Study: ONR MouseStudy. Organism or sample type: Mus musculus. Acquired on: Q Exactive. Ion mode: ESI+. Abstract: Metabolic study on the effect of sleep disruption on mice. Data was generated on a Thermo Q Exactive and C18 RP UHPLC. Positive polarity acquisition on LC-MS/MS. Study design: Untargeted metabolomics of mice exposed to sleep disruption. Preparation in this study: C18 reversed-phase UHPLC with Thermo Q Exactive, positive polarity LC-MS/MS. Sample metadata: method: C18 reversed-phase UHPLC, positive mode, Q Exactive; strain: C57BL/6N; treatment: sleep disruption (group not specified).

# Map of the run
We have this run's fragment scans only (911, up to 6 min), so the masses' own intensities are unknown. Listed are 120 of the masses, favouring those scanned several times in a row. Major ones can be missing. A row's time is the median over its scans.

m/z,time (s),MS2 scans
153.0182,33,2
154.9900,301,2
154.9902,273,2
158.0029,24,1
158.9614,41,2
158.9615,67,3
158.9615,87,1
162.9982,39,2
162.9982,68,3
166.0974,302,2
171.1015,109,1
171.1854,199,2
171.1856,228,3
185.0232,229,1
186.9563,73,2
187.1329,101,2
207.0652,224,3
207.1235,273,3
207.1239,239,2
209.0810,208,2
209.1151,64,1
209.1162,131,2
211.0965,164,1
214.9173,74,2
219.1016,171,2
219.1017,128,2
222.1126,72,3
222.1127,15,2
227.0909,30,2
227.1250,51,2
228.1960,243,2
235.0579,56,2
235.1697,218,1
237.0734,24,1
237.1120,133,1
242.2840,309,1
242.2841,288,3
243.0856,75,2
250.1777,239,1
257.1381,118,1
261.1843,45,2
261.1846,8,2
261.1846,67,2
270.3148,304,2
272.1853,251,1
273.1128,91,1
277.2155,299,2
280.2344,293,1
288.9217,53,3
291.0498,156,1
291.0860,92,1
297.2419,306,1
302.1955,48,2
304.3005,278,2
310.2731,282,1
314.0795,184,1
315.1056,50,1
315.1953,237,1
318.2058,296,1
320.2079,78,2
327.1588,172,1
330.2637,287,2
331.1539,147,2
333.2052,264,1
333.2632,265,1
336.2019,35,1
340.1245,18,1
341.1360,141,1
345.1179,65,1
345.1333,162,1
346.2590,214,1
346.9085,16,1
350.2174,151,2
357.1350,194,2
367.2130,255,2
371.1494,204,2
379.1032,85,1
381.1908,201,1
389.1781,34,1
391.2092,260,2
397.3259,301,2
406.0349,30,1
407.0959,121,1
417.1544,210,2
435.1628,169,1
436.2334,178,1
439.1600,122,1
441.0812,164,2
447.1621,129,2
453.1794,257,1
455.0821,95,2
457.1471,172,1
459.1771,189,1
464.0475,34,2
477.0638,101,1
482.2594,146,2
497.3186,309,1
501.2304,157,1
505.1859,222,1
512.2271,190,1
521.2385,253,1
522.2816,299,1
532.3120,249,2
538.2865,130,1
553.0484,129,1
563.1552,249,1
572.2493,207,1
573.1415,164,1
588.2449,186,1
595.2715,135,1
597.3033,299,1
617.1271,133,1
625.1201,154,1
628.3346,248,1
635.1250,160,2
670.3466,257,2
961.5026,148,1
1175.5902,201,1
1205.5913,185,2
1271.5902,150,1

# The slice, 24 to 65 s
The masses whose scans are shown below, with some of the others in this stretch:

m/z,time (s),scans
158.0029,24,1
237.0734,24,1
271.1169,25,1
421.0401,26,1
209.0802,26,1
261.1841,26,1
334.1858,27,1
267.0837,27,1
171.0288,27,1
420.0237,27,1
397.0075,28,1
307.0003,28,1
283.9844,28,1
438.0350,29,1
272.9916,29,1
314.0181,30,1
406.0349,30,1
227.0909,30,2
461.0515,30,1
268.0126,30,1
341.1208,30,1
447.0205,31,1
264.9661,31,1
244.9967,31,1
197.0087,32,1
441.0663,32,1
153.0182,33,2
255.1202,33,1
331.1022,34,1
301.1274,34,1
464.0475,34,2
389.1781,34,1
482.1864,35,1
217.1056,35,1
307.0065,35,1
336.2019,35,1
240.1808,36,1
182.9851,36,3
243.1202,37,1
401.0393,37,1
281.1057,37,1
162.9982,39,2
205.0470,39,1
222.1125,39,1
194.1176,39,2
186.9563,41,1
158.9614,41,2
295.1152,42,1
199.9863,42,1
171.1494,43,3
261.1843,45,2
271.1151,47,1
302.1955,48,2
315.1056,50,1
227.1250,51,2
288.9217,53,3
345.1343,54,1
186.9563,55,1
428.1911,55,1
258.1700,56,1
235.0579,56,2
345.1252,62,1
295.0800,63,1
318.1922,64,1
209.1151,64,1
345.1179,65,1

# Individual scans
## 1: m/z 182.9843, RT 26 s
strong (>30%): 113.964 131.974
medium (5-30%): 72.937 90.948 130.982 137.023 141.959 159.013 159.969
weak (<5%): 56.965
Reads as inorganic or metal-containing ion. Confidence 0.80.

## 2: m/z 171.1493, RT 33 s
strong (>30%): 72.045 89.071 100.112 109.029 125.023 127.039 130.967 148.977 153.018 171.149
Ion C9H19N2O+, likely [M+H]+ of C9H18N2O; structure open. Much of the strong signal is not assigned to this ion.

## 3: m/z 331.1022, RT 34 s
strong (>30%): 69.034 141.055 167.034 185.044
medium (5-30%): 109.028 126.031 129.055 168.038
Ion C14H19O9+, likely [M+H]+ of C14H18O9; structure open. Confidence 0.96.
Fragment ions:
  m/z 185.044 C8H9O5+
  m/z 167.034 C8H7O4+
  m/z 141.055 C7H9O3+
  m/z 129.055 C6H9O3+
  m/z 126.031 C6H6O3+•
  m/z 109.028 C6H5O2+
  m/z 69.034 C4H5O+

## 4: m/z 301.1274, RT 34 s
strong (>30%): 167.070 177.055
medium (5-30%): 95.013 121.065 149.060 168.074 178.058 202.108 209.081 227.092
Best ion formula, uncertain: C14H21O7+. Confidence 0.73.
Fragment ions:
  m/z 227.092 C11H15O5+
  m/z 209.081 C11H13O4+
  m/z 167.070 C9H11O3+
  m/z 149.060 C9H9O2+
  m/z 121.065 C8H9O+
  m/z 95.013 C5H3O2+
Ranked candidates for C14H20O7 [M+H]+:
  COc1cc(CCC(=O)OCC(O)CO)cc(OC)c1O (in silico), p=11%
  other, p=89%

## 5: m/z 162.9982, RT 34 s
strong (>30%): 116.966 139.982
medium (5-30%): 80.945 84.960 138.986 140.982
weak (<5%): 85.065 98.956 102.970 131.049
Reads as inorganic or metal-containing ion. Confidence 0.80.

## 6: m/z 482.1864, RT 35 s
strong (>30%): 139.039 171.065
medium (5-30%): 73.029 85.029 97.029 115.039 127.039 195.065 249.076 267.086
Ion C19H32NO13+, likely [M+NH4]+ of C19H28O13; structure open. Confidence 0.99.
Fragment ions:
  m/z 249.076 C13H13O5+
  m/z 195.065 C10H11O4+
  m/z 171.065 C8H11O4+
  m/z 139.039 C7H7O3+
  m/z 127.039 C6H7O3+
  m/z 115.039 C5H7O3+
  m/z 97.029 C5H5O2+
  m/z 85.029 C4H5O2+
  m/z 73.029 C3H5O2+
Ranked candidates for C19H28O13 [M+NH4]+:
  COc1cc(OC2OC(COC3OCC(O)C(O)C3O)C(O)C(O)C2O)cc(OC)c1O (in silico), p=15%
  COc1cc(O)cc(OC)c1OC1OC(COC2OCC(O)C(O)C2O)C(O)C(O)C1O, p=8%
  other, p=77%

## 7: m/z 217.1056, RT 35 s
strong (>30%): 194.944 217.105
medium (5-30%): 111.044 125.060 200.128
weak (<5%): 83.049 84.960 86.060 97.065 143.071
Small ions: 143.071 C7H11O3+, 86.060 C4H8NO+, 83.049 C5H7O+. No formula scored well. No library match.

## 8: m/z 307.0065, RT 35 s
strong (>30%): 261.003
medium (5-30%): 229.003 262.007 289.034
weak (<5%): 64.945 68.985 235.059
Tentative formulas, best first: C14H6ClF2N2O2+ 0.23. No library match.

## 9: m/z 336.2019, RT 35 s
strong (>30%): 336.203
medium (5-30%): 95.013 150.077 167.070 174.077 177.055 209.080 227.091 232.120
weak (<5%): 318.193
Neutral losses: H2O to 318.193. Small ions: 95.013 C5H3O2+. No formula scored well. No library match.

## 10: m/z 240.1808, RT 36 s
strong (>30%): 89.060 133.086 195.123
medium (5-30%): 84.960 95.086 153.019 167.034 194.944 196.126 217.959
Best ion formula, uncertain: C10H26NO5+. This spectrum alone may not be enough to confirm it. Confidence 0.53.
Fragment ions:
  m/z 195.123 C8H19O5+
  m/z 95.086 C7H11+
  m/z 89.060 C4H9O2+
Ranked candidates for C10H22O5 [M+NH4]+:
  3,6,9,12-Tetraoxatetradecan-1-ol, CCOCCOCCOCCOCCO, p=23%
  other, p=77%

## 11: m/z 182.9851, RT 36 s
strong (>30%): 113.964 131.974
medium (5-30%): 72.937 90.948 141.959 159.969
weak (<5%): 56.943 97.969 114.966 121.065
Reads as inorganic or metal-containing ion. Confidence 0.80.

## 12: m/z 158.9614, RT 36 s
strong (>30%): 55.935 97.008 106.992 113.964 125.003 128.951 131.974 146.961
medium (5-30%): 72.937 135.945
Reads as salt cluster ion. Confidence 0.80.

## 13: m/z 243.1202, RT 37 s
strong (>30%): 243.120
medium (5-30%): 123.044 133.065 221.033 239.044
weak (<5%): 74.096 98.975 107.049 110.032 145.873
Best ion formula, uncertain: C10H20NaO5+. Another ion of the same compound would help confirm this.

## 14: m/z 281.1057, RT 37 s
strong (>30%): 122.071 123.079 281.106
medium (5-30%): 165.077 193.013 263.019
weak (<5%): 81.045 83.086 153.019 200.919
[M+H]+ of C12H16N4O2S; best candidate, uncertain: Cc1ncc(Cn2c(C)c(CCO)sc2=O)c(N)n1. Confidence 0.64.
Fragment ions:
  m/z 281.106 C12H17N4O2S+ precursor
  m/z 165.077 C7H9N4O+
  m/z 123.079 C6H9N3+•
  m/z 122.071 C6H8N3+
  m/z 83.086 C6H11+
  m/z 81.045 C4H5N2+
Ranked candidates for C12H16N4O2S [M+H]+:
  Cc1ncc(Cn2c(C)c(CCO)sc2=O)c(N)n1, p=64%
  other, p=36%

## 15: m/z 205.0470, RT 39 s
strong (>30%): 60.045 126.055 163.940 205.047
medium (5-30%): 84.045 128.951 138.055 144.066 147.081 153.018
Ion formula C9H10NaO4+; adduct and structure open. Another ion of the same compound would help confirm this. Much of the strong signal is not assigned to this ion.

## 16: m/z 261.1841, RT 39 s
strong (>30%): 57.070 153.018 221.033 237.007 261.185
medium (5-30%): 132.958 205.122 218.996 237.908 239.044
Best ion formula, uncertain: C17H25O2+. A better scan would help confirm this. Much of the strong signal is not assigned to this ion.

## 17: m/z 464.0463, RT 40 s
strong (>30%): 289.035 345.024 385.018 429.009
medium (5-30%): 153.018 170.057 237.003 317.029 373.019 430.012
Neutral losses: H2O + NH3 to 429.009. Tentative formulas, best first: C19H14NO13+ 0.46. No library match.

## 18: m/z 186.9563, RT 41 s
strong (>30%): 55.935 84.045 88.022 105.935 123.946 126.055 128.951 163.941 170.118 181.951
Reads as inorganic or metal-containing ion. Confidence 0.80.

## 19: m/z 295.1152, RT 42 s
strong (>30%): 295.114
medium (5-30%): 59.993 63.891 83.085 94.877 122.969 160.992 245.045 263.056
Best ion formula, uncertain: C13H20NaO6+. Another ion of the same compound would help confirm this.

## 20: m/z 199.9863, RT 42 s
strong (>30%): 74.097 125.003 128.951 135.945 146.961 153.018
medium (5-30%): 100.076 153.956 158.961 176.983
Reads as inorganic or metal-containing ion. Confidence 0.80.

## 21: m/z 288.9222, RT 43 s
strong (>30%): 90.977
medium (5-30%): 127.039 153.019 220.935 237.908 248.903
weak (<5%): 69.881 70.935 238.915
Reads as inorganic or metal-containing ion. Confidence 0.80.

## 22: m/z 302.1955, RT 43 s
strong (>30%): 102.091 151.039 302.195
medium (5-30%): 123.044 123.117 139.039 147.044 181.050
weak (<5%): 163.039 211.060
[M+H]+ of C15H27NO5; best candidate, uncertain: CC1(C)CC(OC(=O)CCC(=O)O)CC(C)(C)N1CCO. Confidence 0.69.
Fragment ions:
  m/z 302.195 C15H28NO5+ precursor
  m/z 163.039 C9H7O3+
  m/z 151.039 C8H7O3+
  m/z 147.044 C9H7O2+
  m/z 139.039 C7H7O3+
  m/z 123.117 C9H15+
  m/z 123.044 C7H7O2+
  m/z 102.091 C5H12NO+
Ranked candidates for C15H27NO5 [M+H]+:
  CC1(C)CC(OC(=O)CCC(=O)O)CC(C)(C)N1CCO, p=69%
  other, p=31%

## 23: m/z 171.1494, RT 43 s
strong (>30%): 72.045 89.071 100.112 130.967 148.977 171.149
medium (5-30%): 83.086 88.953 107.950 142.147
Ion C9H19N2O+, likely [M+H]+ of C9H18N2O; structure open. Confidence 0.87.
Fragment ions:
  m/z 171.149 C9H19N2O+ precursor
  m/z 100.112 C6H14N+
  m/z 89.071 C3H9N2O+
  m/z 83.086 C6H11+
  m/z 72.045 C3H6NO+
Ranked candidates for C9H18N2O [M+H]+:
  3-Cyclohexyl-1,1-dimethylurea, CN(C)C(=O)NC1CCCCC1, p=32%
  1-Cyclohexyl-3-ethylurea, CCNC(=O)NC1CCCCC1, p=4%
  other, p=64%

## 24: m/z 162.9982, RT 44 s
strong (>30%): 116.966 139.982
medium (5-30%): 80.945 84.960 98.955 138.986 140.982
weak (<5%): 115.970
Reads as inorganic or metal-containing ion. Confidence 0.80.

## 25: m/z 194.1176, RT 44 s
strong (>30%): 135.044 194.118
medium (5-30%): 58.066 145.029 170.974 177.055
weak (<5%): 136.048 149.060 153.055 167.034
[M]+ of C11H16NO2; best candidate, uncertain: (4-carboxyphenyl)methyl-trimethylazanium, C[N+](C)(C)Cc1ccc(C(=O)O)cc1. Confidence 0.54.
Fragment ions:
  m/z 194.118 C11H16NO2+ precursor
  m/z 149.060 C9H9O2+
  m/z 135.044 C8H7O2+
  m/z 58.066 C3H8N+
Ranked candidates for C11H16NO2 [M]+:
  (4-carboxyphenyl)methyl-trimethylazanium, C[N+](C)(C)Cc1ccc(C(=O)O)cc1, p=54%
  (3-carboxyphenyl)methyl-trimethylazanium, C[N+](C)(C)Cc1cccc(C(=O)O)c1, p=6%
  other, p=40%

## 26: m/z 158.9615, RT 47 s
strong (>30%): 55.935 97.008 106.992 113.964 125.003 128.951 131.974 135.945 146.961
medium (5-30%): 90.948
Reads as salt cluster ion. Confidence 0.80.

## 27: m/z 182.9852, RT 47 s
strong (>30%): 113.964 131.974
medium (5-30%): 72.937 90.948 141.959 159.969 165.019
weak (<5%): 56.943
Reads as inorganic or metal-containing ion. Confidence 0.80.

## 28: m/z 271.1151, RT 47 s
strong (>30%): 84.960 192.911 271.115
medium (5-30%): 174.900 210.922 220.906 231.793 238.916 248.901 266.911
Reads as inorganic or metal-containing ion. Confidence 0.80.

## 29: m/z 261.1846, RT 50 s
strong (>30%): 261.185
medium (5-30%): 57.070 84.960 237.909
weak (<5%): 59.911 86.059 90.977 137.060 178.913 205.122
Best ion formula, uncertain: C17H25O2+. A better scan would help confirm this.

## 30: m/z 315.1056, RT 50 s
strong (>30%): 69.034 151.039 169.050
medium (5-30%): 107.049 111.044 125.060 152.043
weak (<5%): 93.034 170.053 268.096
Small ions: 125.060 C7H9O2+, 69.034 C4H5O+. Tentative formulas, best first: C14H19O8+ 0.30. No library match. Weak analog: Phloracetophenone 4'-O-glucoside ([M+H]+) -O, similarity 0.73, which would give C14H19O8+.

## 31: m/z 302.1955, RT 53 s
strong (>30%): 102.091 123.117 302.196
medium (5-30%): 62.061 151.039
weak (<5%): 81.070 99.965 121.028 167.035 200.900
[M+H]+ of C15H27NO5; best candidate, uncertain: CC1(C)CC(OC(=O)CCC(=O)O)CC(C)(C)N1CCO. Confidence 0.63.
Fragment ions:
  m/z 302.196 C15H28NO5+ precursor
  m/z 151.039 C8H7O3+
  m/z 123.117 C9H15+
  m/z 102.091 C5H12NO+
  m/z 81.070 C6H9+
  m/z 62.061 C2H8NO+
Ranked candidates for C15H27NO5 [M+H]+:
  CC1(C)CC(OC(=O)CCC(=O)O)CC(C)(C)N1CCO, p=63%
  CC1(C)CC(O)CC(C)(C)N1CCOC(=O)CCC(=O)O, p=5%
  CCON1C(C)(C)CC(OC(=O)CCC(=O)O)CC1(C)C, p=4%
  CC(O)N1C(C)(C)CC(OC(=O)CCC(=O)O)CC1(C)C, p=3%
  other, p=25%

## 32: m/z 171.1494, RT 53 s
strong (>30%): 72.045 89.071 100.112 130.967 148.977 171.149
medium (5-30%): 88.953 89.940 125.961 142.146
Ion C9H19N2O+, likely [M+H]+ of C9H18N2O; structure open.

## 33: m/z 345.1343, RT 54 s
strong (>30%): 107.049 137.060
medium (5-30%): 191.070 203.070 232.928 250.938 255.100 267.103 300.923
Ion formula C19H21O6+; adduct and structure open. Confidence 0.93.
Fragment ions:
  m/z 255.100 C16H15O3+
  m/z 203.070 C12H11O3+
  m/z 191.070 C11H11O3+
  m/z 137.060 C8H9O2+
  m/z 107.049 C7H7O+

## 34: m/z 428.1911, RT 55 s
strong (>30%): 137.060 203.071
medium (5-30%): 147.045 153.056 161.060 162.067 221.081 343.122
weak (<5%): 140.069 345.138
Ion C20H30NO9+, likely [M+NH4]+ of C20H26O9; structure open. Confidence 0.98.
Fragment ions:
  m/z 221.081 C12H13O4+
  m/z 203.071 C12H11O3+
  m/z 162.067 C10H10O2+•
  m/z 161.060 C10H9O2+
  m/z 147.045 C9H7O2+
  m/z 137.060 C8H9O2+
Ranked candidates for C20H26O9 [M+NH4]+:
  COc1cc(C(O)C(CO)Oc2ccc(C(O)C(O)CO)cc2OC)ccc1O, p=49%
  other, p=51%

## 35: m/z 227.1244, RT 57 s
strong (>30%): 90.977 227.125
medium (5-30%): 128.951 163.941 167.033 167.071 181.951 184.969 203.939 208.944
Reads as inorganic or metal-containing ion. Confidence 0.80.

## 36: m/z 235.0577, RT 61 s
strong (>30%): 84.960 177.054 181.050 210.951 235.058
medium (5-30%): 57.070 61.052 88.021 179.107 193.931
Ion formula C10H12NaO5+; adduct and structure open. Another ion of the same compound would help confirm this.

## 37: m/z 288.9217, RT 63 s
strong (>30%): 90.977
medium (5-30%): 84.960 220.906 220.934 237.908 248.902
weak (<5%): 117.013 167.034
Reads as inorganic or metal-containing ion. Confidence 0.80.

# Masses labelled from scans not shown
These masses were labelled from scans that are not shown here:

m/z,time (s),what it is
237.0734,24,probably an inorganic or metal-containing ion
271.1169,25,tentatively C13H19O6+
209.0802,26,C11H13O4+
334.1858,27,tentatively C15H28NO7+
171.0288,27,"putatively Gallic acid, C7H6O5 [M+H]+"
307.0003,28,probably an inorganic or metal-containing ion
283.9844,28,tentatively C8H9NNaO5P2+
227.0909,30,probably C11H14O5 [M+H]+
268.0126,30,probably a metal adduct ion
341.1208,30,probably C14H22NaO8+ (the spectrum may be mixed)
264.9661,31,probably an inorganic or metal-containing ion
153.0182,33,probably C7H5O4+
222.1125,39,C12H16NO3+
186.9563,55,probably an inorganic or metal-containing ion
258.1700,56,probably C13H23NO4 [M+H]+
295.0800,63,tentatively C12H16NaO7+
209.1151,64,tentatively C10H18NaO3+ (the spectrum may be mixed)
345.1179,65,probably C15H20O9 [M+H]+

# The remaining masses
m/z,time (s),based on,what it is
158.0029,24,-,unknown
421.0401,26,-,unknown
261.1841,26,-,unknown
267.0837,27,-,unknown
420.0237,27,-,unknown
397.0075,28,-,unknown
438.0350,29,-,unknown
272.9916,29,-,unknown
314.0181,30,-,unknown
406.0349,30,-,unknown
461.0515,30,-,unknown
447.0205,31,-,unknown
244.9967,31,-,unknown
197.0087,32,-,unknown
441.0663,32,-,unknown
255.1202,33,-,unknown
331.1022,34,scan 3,probably C14H18O9 [M+H]+
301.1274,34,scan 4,tentatively C14H21O7+
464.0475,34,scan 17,unknown
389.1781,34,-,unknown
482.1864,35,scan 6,probably C19H28O13 [M+NH4]+
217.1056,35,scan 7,unknown
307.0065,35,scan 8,unknown
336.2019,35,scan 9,unknown
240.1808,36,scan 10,tentatively C10H26NO5+
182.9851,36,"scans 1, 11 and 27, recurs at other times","probably an inorganic or metal-containing ion (perhaps background, or a peak's tail)"
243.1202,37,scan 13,tentatively C10H20NaO5+
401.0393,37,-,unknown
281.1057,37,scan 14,"tentatively Cc1ncc(Cn2c(C)c(CCO)sc2=O)c(N)n1, C12H16N4O2S [M+H]+"
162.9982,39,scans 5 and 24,probably an inorganic or metal-containing ion
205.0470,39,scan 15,probably C9H10NaO4+ (the spectrum may be mixed)
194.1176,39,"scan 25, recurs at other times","tentatively (4-carboxyphenyl)methyl-trimethylazanium, C11H16NO2 [M]+, usually a lab contaminant (perhaps background, or a peak's tail)"
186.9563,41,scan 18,probably an inorganic or metal-containing ion
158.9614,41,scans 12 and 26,probably a salt cluster ion
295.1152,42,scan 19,tentatively C13H20NaO6+
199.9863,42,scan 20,probably an inorganic or metal-containing ion
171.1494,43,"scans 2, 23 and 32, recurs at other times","probably C9H18N2O [M+H]+ (the spectrum may be mixed) (perhaps background, or a peak's tail)"
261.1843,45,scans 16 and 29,tentatively C17H25O2+ (the spectrum may be mixed)
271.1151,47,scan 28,probably an inorganic or metal-containing ion
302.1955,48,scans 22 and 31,"tentatively CC1(C)CC(OC(=O)CCC(=O)O)CC(C)(C)N1CCO, C15H27NO5 [M+H]+, usually a lab contaminant"
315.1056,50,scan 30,unknown
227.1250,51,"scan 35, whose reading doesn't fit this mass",unknown
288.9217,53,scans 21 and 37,probably an inorganic or metal-containing ion
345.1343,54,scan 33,C19H21O6+
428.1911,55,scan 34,probably C20H26O9 [M+NH4]+
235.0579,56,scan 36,probably C10H12NaO5+
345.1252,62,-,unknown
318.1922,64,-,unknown